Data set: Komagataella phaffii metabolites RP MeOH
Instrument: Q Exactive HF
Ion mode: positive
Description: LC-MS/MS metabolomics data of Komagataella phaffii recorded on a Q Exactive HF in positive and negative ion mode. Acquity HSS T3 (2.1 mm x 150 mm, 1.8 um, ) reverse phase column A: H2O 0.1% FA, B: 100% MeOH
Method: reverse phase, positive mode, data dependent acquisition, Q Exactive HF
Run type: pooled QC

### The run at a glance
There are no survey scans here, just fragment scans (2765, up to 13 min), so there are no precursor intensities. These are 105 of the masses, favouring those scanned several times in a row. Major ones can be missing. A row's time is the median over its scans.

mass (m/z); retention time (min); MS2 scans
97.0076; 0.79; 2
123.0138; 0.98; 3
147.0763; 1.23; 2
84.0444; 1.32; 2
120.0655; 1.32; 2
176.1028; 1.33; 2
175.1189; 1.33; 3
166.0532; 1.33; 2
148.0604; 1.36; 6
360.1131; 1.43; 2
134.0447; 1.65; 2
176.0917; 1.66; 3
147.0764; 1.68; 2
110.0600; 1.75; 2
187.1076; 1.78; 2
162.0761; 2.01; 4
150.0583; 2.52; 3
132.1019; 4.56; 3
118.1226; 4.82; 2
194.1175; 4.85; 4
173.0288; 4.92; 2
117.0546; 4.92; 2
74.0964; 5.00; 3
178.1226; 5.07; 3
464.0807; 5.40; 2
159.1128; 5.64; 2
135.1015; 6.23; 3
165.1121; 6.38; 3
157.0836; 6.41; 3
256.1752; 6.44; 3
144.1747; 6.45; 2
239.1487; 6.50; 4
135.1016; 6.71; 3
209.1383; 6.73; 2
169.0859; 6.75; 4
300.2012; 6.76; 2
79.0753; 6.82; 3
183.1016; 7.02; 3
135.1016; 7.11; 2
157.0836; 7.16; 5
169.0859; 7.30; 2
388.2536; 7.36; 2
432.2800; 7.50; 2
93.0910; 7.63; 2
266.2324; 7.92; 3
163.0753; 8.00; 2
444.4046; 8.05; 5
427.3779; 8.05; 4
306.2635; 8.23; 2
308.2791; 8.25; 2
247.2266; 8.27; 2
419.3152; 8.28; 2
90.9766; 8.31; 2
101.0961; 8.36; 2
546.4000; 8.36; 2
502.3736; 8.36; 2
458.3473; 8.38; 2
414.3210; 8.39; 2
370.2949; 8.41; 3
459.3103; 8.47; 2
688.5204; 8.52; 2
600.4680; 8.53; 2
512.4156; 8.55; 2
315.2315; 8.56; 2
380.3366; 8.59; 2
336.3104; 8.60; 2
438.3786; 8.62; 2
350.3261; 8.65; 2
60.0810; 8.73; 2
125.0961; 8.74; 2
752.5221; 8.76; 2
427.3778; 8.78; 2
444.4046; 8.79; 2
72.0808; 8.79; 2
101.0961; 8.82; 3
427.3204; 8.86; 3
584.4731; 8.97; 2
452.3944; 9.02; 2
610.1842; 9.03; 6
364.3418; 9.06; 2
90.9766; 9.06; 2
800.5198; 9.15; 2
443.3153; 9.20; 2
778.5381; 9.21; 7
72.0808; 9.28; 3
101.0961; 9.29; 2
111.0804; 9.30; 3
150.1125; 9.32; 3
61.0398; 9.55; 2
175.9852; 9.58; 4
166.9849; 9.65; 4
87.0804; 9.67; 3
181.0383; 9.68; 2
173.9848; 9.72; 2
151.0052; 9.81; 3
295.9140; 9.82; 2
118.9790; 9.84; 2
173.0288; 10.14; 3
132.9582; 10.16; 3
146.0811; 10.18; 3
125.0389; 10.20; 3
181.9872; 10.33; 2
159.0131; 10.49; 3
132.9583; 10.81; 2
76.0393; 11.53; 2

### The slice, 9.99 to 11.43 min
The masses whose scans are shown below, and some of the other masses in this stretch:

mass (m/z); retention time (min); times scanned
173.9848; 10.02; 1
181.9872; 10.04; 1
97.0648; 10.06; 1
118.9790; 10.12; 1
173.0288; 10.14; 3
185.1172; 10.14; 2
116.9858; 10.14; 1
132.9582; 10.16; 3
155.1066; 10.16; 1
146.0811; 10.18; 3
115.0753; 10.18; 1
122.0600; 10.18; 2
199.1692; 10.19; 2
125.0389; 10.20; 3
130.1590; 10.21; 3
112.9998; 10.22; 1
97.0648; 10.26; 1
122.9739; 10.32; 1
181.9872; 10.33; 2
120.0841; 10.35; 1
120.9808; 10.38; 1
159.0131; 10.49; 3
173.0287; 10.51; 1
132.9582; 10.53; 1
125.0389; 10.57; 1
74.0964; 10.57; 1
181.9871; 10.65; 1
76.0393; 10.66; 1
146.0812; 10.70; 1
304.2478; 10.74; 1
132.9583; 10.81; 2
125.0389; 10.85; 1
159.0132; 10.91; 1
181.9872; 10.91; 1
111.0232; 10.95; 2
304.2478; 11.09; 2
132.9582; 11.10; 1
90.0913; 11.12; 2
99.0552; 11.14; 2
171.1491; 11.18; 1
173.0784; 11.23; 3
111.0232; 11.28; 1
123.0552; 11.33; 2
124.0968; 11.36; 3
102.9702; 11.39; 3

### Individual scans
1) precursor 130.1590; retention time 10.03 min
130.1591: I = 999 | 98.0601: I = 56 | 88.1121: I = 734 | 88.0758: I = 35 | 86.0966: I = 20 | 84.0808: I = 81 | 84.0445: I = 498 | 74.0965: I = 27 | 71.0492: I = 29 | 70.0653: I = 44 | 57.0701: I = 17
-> The ion is C8H20N+.
Peak assignments: 88.1121 C5H14N+ | 130.1591 C8H20N+ (precursor)

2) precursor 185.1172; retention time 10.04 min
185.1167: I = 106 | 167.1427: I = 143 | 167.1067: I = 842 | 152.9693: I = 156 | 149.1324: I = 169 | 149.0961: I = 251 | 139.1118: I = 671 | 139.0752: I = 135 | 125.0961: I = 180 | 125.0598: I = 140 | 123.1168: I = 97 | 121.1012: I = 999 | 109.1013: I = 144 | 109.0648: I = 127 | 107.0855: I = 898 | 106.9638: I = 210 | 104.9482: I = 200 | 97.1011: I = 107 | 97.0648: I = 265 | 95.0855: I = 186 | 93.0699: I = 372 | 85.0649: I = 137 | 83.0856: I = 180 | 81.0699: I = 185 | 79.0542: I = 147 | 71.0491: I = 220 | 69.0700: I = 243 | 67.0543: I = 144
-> Ion C10H17O3+, likely [M+H]+ of C10H16O3; structure open.
Peak assignments: 67.0543 C5H7+ | 69.0700 C5H9+ | 71.0491 C4H7O+ | 79.0542 C6H7+ | 81.0699 C6H9+ | 83.0856 C6H11+ | 85.0649 C5H9O+ | 93.0699 C7H9+ | 95.0855 C7H11+ | 97.0648 C6H9O+ | 97.1011 C7H13+ | 107.0855 C8H11+ | 109.0648 C7H9O+ | 109.1013 C8H13+ | 121.1012 C9H13+ | 123.1168 C9H15+ | 125.0598 C7H9O2+ | 125.0961 C8H13O+ | 139.0752 C8H11O2+ | 139.1118 C9H15O+ | 149.0961 C10H13O+ | 167.1067 C10H15O2+ | 185.1167 C10H17O3+ (precursor)

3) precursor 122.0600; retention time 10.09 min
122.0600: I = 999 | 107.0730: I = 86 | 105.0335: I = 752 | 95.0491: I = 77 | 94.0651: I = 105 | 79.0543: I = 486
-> The ion is C7H8NO+. Likely class: Benzene and substituted derivatives.
Peak assignments: 79.0543 C6H7+ | 94.0651 C6H8N+ | 95.0491 C6H7O+ | 105.0335 C7H5O+ | 122.0600 C7H8NO+ (precursor)

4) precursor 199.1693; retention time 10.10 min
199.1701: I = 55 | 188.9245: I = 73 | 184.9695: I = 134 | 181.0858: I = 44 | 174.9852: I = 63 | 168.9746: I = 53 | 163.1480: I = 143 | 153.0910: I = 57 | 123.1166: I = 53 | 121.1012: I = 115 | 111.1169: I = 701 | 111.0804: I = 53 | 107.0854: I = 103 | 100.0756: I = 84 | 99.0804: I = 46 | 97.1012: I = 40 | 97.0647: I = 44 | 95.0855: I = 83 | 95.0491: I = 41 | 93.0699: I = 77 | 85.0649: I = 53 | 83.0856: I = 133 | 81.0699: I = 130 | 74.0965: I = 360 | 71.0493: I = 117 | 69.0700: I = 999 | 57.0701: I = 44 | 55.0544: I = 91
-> The ion is C12H23O2+. May be an in-source fragment.
Peak assignments: 55.0544 C4H7+ | 57.0701 C4H9+ | 69.0700 C5H9+ | 71.0493 C4H7O+ | 81.0699 C6H9+ | 83.0856 C6H11+ | 85.0649 C5H9O+ | 93.0699 C7H9+ | 95.0491 C6H7O+ | 95.0855 C7H11+ | 97.0647 C6H9O+ | 99.0804 C6H11O+ | 107.0854 C8H11+ | 111.0804 C7H11O+ | 111.1169 C8H15+ | 121.1012 C9H13+ | 123.1166 C9H15+ | 163.1480 C12H19+ | 199.1701 C12H23O2+ (precursor)

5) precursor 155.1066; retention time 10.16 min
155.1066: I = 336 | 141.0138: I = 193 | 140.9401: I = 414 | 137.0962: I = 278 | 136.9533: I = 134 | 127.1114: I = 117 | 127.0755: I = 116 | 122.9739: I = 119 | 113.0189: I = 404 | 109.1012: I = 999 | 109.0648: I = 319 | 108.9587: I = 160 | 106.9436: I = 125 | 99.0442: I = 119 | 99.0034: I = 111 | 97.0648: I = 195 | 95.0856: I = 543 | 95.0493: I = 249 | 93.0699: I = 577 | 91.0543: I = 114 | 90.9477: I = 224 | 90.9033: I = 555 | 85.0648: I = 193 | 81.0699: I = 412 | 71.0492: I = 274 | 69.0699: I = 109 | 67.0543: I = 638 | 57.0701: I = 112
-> Ion C9H15O2+, likely [M+H]+ of C9H14O2; structure open.
Peak assignments: 57.0701 C4H9+ | 67.0543 C5H7+ | 69.0699 C5H9+ | 71.0492 C4H7O+ | 81.0699 C6H9+ | 85.0648 C5H9O+ | 91.0543 C7H7+ | 93.0699 C7H9+ | 95.0493 C6H7O+ | 95.0856 C7H11+ | 97.0648 C6H9O+ | 99.0442 C5H7O2+ | 109.0648 C7H9O+ | 109.1012 C8H13+ | 127.0755 C7H11O2+ | 127.1114 C8H15O+ | 137.0962 C9H13O+ | 155.1066 C9H15O2+ (precursor)

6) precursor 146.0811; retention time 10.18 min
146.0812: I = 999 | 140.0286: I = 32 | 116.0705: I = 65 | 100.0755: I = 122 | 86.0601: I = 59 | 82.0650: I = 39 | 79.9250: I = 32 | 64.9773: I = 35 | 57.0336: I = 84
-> The ion is C6H12NO3+.
Peak assignments: 57.0336 C3H5O+ | 82.0650 C5H8N+ | 86.0601 C4H8NO+ | 100.0755 C5H10NO+ | 116.0705 C5H10NO2+ | 146.0812 C6H12NO3+ (precursor)
Ranked candidates for C6H11NO3 [M+H]+: CC(C=O)NC(C)C(=O)O (0.07) | CC(NCC=CO)C(=O)O (in silico) (0.07) | other (0.86)

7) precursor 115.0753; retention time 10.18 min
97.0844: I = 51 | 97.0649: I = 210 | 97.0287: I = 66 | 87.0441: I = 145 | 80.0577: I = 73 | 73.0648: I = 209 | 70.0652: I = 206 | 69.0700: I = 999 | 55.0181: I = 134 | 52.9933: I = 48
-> Formula only (level 4): C6H10O2, [M+H]+.
Peak assignments: 55.0181 C3H3O+ | 69.0700 C5H9+ | 73.0648 C4H9O+ | 87.0441 C4H7O2+ | 97.0649 C6H9O+

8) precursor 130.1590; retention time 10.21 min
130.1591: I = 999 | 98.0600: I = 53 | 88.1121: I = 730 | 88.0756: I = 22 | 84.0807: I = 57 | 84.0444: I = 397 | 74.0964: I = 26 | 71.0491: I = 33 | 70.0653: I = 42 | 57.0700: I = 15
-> The ion is C8H20N+.
Peak assignments: 88.1121 C5H14N+ | 130.1591 C8H20N+ (precursor)

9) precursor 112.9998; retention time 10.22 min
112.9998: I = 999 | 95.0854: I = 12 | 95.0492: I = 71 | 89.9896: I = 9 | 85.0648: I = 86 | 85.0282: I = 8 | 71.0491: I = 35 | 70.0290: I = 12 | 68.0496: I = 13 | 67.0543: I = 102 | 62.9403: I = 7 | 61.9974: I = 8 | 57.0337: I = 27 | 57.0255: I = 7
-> No formula scored well. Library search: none.

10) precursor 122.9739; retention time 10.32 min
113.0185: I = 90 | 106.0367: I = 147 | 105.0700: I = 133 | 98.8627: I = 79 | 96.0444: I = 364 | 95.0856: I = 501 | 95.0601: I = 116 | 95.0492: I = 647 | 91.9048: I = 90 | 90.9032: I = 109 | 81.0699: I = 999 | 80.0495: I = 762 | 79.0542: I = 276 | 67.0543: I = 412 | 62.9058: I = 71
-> No formula scored well. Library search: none.

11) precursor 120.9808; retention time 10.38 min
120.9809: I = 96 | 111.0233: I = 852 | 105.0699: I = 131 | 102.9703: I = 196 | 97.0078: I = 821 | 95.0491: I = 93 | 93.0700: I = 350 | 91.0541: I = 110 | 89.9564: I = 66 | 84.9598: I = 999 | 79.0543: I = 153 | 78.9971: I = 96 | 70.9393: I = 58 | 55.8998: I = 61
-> Likely calcium adduct ion: CaC2H4NONa+.

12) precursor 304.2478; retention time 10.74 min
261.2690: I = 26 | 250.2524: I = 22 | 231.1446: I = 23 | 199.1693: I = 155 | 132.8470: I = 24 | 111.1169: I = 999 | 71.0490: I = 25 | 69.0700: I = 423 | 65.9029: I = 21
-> Likely 2,2,4-Trimethyl-1,3-pentadienol diisobutyrate, CC(C)C(=O)OCC(C)(C)C(OC(=O)C(C)C)C(C)C or a close isomer (C16H30O4, [M+NH4]+).
Peak assignments: 69.0700 C5H9+ | 111.1169 C8H15+ | 199.1693 C12H23O2+
Ranked candidates for C16H30O4 [M+NH4]+: 2,2,4-Trimethyl-1,3-pentadienol diisobutyrate, CC(C)C(=O)OCC(C)(C)C(OC(=O)C(C)C)C(C)C (0.45) | other (0.55)

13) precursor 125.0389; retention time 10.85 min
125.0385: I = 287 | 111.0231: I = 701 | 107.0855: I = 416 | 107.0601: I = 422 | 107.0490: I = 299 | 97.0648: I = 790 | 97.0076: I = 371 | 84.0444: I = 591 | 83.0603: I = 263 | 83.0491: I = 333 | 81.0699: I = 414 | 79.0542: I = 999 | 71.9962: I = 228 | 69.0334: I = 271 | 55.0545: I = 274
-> Losses from the precursor: C2H4 to 97.0076. No formula scored well. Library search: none.

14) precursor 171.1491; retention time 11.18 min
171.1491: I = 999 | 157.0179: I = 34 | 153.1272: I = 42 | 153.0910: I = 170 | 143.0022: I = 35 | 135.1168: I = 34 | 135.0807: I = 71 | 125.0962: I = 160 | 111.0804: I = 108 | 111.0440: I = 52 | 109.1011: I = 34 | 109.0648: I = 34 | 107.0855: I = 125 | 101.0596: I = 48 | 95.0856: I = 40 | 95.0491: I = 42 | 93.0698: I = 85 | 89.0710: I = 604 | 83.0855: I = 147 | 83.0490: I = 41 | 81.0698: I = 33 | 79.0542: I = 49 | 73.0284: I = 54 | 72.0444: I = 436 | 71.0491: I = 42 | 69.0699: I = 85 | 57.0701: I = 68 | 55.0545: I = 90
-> [M+H]+ of C9H18N2O; best candidate, uncertain: 3-Cyclohexyl-1,1-dimethylurea, CN(C)C(=O)NC1CCCCC1. A better scan would help confirm this.
Peak assignments: 55.0545 C4H7+ | 57.0701 C4H9+ | 69.0699 C5H9+ | 71.0491 C4H7O+ | 72.0444 C3H6NO+ | 79.0542 C6H7+ | 81.0698 C6H9+ | 83.0490 C5H7O+ | 83.0855 C6H11+ | 89.0710 C3H9N2O+ | 93.0698 C7H9+ | 95.0856 C7H11+ | 107.0855 C8H11+ | 109.1011 C8H13+ | 111.0804 C7H11O+ | 125.0962 C8H13O+ | 171.1491 C9H19N2O+ (precursor)
Ranked candidates for C9H18N2O [M+H]+: 3-Cyclohexyl-1,1-dimethylurea, CN(C)C(=O)NC1CCCCC1 (0.52) | N,N,4,4,6-pentamethyl-5,6-dihydro-1,3-oxazin-2-amine, CC1CC(C)(C)N=C(N(C)C)O1 (0.03) | other (0.45)

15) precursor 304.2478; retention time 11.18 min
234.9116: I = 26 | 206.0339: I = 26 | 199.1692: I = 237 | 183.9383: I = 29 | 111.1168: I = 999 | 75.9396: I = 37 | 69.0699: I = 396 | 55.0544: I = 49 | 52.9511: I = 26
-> Likely 2,2,4-Trimethyl-1,3-pentadienol diisobutyrate, CC(C)C(=O)OCC(C)(C)C(OC(=O)C(C)C)C(C)C or a close isomer (C16H30O4, [M+NH4]+).
Peak assignments: 55.0544 C4H7+ | 69.0699 C5H9+ | 111.1168 C8H15+ | 199.1692 C12H23O2+
Ranked candidates for C16H30O4 [M+NH4]+: 2,2,4-Trimethyl-1,3-pentadienol diisobutyrate, CC(C)C(=O)OCC(C)(C)C(OC(=O)C(C)C)C(C)C (0.45) | other (0.55)

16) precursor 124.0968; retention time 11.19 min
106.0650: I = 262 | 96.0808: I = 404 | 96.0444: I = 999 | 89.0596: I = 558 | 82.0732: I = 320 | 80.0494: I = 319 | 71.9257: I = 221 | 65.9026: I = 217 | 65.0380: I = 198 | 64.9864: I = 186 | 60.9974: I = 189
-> Tentative composition C4H14NO3+. A better scan would help confirm this.

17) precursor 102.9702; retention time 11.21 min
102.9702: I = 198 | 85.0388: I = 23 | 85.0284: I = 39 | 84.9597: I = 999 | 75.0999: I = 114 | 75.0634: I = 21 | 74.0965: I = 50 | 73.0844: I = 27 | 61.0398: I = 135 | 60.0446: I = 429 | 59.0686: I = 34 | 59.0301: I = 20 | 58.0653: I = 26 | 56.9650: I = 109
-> Likely calcium adduct ion: CaC2H2NNa+.

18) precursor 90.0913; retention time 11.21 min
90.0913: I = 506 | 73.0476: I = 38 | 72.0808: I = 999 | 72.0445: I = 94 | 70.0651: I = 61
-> [M+H]+ of C4H11NO; a weak lead is Dimethylethanolamine, CN(C)CCO or something close to it.
Peak assignments: 72.0808 C4H10N+ | 90.0913 C4H12NO+ (precursor)
Ranked candidates for C4H11NO [M+H]+: Dimethylethanolamine, CN(C)CCO (0.47) | other (0.53)

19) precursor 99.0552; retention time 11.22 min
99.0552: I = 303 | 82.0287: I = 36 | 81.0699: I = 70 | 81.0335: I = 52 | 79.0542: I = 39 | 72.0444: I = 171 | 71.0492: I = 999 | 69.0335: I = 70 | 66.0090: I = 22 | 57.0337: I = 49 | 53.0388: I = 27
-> Ion C4H7N2O+, likely [M+H]+ of C4H6N2O; structure open.

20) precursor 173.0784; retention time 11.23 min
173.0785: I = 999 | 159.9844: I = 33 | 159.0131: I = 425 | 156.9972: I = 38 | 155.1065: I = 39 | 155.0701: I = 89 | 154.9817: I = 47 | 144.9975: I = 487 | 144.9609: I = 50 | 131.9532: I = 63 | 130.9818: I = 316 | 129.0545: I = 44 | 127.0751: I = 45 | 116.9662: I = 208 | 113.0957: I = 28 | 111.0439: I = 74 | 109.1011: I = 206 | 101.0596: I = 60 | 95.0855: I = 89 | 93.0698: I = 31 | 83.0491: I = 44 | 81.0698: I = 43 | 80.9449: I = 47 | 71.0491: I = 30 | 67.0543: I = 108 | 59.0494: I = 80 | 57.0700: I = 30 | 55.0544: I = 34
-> Tentative composition C6H14NaO4+. Much of the strong signal is not assigned to this ion.

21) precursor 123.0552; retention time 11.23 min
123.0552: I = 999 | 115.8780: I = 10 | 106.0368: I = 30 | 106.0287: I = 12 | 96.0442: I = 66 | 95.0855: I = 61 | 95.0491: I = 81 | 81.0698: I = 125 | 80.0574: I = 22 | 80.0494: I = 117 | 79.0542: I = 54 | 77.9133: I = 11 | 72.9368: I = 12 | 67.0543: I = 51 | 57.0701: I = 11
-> Ion C6H7N2O+, likely [M+H]+ of C6H6N2O; structure open.

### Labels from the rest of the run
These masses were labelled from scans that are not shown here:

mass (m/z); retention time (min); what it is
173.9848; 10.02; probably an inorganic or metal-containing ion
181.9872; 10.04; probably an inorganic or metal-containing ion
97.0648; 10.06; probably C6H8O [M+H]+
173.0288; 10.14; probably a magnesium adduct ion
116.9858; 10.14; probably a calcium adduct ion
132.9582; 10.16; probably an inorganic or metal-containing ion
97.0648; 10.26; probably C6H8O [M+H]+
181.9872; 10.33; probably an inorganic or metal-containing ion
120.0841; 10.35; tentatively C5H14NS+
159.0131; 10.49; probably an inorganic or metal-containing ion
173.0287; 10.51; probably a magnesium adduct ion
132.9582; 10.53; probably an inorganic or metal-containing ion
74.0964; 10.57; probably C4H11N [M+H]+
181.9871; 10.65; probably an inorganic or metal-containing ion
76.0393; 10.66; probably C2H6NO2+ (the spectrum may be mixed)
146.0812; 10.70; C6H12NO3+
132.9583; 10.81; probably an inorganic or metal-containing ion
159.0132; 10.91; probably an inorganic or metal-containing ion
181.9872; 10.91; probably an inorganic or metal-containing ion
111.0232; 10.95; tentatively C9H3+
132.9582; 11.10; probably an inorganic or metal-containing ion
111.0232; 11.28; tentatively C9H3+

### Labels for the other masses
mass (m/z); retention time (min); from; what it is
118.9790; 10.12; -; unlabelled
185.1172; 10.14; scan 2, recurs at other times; probably C10H16O3 [M+H]+ (perhaps background, or a peak's tail)
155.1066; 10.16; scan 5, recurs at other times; probably C9H14O2 [M+H]+ (perhaps background, or a peak's tail)
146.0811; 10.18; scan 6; C6H12NO3+
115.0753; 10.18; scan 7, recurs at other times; probably C6H10O2 [M+H]+ (perhaps background, or a peak's tail)
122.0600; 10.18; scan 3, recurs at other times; C7H8NO+ (perhaps background, or a peak's tail)
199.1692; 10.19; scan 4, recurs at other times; C12H23O2+ (perhaps background, or a peak's tail)
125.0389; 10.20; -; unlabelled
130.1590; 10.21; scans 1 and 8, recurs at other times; C8H20N+ (perhaps background, or a peak's tail)
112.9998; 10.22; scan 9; unlabelled
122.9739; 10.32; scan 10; unlabelled
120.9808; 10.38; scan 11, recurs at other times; probably a calcium adduct ion (perhaps background, or a peak's tail)
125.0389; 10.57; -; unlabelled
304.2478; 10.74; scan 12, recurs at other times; likely 2,2,4-Trimethyl-1,3-pentadienol diisobutyrate or an isomer, C16H30O4 [M+NH4]+, usually a lab contaminant (perhaps background, or a peak's tail)
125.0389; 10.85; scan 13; unlabelled
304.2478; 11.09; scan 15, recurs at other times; likely 2,2,4-Trimethyl-1,3-pentadienol diisobutyrate or an isomer, C16H30O4 [M+NH4]+, usually a lab contaminant (perhaps background, or a peak's tail)
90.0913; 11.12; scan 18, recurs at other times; tentatively Dimethylethanolamine or an isomer, C4H11NO [M+H]+ (perhaps background, or a peak's tail)
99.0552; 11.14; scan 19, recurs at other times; probably C4H6N2O [M+H]+ (perhaps background, or a peak's tail)
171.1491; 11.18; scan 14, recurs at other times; tentatively 3-Cyclohexyl-1,1-dimethylurea, C9H18N2O [M+H]+ (perhaps background, or a peak's tail)
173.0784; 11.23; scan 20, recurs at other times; tentatively C6H14NaO4+ (the spectrum may be mixed) (perhaps background, or a peak's tail)
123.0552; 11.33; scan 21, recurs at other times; probably C6H6N2O [M+H]+ (perhaps background, or a peak's tail)
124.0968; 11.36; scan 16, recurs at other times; tentatively C4H14NO3+ (perhaps background, or a peak's tail)
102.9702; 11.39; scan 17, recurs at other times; probably a calcium adduct ion (perhaps background, or a peak's tail)